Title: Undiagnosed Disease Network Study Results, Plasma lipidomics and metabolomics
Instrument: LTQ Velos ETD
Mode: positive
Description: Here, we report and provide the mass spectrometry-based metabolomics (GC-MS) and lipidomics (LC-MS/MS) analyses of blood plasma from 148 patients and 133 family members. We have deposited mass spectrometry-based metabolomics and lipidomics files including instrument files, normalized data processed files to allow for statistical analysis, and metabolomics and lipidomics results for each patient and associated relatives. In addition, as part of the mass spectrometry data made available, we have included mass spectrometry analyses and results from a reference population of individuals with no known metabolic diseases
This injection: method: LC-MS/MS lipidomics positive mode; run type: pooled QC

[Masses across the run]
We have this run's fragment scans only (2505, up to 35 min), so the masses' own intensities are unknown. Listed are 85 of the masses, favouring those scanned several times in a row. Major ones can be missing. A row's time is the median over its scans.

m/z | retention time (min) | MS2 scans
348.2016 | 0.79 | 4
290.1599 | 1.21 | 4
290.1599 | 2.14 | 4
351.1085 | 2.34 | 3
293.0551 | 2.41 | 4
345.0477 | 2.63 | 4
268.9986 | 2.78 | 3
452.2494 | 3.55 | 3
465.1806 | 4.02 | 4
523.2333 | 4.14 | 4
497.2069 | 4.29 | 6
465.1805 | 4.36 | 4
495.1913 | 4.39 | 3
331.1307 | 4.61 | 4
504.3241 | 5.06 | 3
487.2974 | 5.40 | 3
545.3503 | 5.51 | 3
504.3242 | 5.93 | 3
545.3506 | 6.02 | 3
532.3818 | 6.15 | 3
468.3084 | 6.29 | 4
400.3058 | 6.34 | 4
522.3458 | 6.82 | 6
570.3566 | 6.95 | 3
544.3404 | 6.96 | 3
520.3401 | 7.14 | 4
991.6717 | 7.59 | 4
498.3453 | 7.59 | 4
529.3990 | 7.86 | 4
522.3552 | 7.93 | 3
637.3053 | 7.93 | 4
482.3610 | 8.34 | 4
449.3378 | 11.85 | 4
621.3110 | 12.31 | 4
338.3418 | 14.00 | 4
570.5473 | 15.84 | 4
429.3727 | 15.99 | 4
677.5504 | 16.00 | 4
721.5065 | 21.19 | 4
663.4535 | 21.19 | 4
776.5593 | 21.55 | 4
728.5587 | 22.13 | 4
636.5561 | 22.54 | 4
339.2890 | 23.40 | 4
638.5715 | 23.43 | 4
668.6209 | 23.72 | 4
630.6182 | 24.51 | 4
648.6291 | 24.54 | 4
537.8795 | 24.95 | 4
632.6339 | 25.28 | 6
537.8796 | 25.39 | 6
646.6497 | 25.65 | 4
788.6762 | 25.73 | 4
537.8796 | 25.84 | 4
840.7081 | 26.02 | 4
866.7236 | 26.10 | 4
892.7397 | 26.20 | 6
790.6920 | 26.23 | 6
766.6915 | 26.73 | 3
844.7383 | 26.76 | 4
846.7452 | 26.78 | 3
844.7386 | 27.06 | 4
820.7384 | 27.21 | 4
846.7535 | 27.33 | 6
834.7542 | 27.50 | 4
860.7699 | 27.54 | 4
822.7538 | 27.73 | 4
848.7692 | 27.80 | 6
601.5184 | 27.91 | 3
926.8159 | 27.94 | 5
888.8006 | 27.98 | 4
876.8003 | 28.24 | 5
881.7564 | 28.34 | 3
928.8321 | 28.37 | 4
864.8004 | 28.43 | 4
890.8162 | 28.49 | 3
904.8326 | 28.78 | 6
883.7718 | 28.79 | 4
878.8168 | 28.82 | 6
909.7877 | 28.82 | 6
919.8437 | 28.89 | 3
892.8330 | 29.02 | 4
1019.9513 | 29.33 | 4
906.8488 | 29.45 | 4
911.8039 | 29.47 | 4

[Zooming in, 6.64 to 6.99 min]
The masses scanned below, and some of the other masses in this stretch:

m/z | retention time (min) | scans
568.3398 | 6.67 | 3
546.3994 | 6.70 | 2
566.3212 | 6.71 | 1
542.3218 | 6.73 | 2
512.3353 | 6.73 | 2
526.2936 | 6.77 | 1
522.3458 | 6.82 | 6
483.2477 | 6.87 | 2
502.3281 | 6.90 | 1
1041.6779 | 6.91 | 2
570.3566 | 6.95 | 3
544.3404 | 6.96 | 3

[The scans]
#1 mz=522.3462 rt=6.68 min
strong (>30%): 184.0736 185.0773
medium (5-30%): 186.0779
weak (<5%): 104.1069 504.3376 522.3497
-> A weak lead: LPC 18:2, C26H50NO7P, [M+H]+. What was isolated is the M+2 isotope of that ion. Confidence 0.53.

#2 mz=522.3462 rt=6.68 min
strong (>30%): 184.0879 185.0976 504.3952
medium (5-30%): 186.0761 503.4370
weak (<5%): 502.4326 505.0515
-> Best ion formula, uncertain: C26H51NO7P+. What was isolated is the M+2 isotope of that ion.

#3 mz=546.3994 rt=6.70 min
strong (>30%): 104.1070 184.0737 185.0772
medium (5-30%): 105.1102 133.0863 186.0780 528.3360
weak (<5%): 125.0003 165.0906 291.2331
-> Fragments with one fitting formula: 133.0863 C6H13O3+, 104.1070 C5H14NO+. Possible markers: 104.1070 (choline).

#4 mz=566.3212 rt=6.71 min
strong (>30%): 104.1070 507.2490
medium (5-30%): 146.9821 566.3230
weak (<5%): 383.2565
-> Likely the lipid LPC 20:4 (C28H50NO7P, [M+Na]+). Confidence 0.89.
Fragment ions: 104.1070 C5H14NO+; 146.9821 C2H5NaO4P+; 507.2490 C25H41NaO7P+; 566.3230 C28H50NNaO7P+ (precursor)

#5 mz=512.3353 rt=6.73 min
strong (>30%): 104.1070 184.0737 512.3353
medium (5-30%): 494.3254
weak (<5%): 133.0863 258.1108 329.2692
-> A weak lead: LPC 16:0;O, C24H50NO8P, [M+H]+. Confidence 0.97.
Fragment ions: 104.1070 C5H14NO+; 184.0737 C5H15NO4P+; 258.1108 C8H21NO6P+; 494.3254 C24H49NO7P+; 512.3353 C24H51NO8P+ (precursor)

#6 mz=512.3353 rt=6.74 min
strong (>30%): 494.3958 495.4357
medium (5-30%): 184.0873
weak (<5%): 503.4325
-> The ion is C24H51NO8P+. This scan alone may not settle the call. Some main peaks are unassigned, so the spectrum may be mixed.

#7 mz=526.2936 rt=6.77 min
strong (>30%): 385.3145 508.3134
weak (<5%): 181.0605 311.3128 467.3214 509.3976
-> Best ion formula, uncertain: C30H36N7O2+. This scan alone may not settle the call.

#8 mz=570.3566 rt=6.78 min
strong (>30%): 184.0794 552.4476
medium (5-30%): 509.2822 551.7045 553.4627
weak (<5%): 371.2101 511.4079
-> Best ion formula, uncertain: C30H53NO7P+. This scan alone may not settle the call. Some main peaks are unassigned, so the spectrum may be mixed.

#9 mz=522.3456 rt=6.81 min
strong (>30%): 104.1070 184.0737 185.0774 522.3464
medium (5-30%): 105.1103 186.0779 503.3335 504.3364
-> A weak lead: LPC 18:2, C26H50NO7P, [M+H]+. What was isolated is the M+2 isotope of that ion. Confidence 0.58.

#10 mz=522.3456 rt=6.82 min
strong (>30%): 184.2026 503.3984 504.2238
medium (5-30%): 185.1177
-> Best ion formula, uncertain: C26H51NO7P+. What was isolated is the M+2 isotope of that ion.

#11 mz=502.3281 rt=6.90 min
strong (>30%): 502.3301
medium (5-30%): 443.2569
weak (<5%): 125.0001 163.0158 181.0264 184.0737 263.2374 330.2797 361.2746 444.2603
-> Best ion formula, uncertain: C26H49NO6P+. Confidence 0.88.
Fragment ions: 125.0001 C2H6O4P+; 163.0158 C5H8O4P+; 181.0264 C5H10O5P+; 184.0737 C5H15NO4P+; 361.2746 C23H37O3+; 443.2569 C23H40O6P+; 502.3301 C26H49NO6P+ (precursor)

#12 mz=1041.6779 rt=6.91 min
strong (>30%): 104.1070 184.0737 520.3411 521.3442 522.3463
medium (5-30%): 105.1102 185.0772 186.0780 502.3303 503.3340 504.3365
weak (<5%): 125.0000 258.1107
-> Best ion formula, uncertain: C52H101N2O14P2+. What was isolated is the M+2 isotope of that ion. Confidence 0.75.

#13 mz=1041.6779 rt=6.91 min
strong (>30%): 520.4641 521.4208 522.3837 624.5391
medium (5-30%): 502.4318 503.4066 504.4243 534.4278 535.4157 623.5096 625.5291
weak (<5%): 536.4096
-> Best ion formula, uncertain: C52H101N2O14P2+. What was isolated is the M+2 isotope of that ion.

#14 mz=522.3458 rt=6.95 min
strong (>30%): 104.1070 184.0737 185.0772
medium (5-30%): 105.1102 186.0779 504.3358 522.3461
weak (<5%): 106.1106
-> A weak lead: LPC 18:2, C26H50NO7P, [M+H]+. What was isolated is the M+2 isotope of that ion. Confidence 0.64.

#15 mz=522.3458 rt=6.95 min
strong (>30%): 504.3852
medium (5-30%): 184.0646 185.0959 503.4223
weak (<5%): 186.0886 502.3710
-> Best ion formula, uncertain: C26H51NO7P+. What was isolated is the M+2 isotope of that ion.

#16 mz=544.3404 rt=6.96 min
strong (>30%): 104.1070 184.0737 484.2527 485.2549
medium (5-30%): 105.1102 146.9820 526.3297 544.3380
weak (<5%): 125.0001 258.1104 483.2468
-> Likely the lipid LPC 20:4 (C28H50NO7P, [M+H]+). Confidence 0.75.
Fragment ions: 104.1070 C5H14NO+; 184.0737 C5H15NO4P+; 526.3297 C28H49NO6P+; 544.3380 C28H51NO7P+ (precursor)

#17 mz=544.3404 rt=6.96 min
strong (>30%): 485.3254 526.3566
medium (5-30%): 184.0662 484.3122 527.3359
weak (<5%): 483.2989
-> The ion is C28H51NO7P+. This scan alone may not settle the call. Some main peaks are unassigned, so the spectrum may be mixed.

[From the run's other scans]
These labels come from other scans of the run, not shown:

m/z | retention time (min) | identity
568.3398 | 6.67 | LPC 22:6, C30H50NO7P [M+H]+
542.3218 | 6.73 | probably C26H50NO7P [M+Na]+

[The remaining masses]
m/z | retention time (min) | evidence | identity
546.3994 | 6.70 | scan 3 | unknown
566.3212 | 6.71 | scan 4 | likely LPC 20:4, C28H50NO7P [M+Na]+
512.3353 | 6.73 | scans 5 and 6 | tentatively LPC 16:0;O, C24H50NO8P [M+H]+
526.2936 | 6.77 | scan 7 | tentatively C30H36N7O2+
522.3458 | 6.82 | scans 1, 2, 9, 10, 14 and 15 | perhaps an isotope peak of C26H51NO7P+
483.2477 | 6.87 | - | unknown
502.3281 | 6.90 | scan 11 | tentatively C26H49NO6P+
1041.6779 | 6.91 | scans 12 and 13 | perhaps an isotope peak of C52H101N2O14P2+
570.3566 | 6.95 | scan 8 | tentatively C30H53NO7P+ (the spectrum may be mixed)
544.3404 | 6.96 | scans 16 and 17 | likely LPC 20:4, C28H50NO7P [M+H]+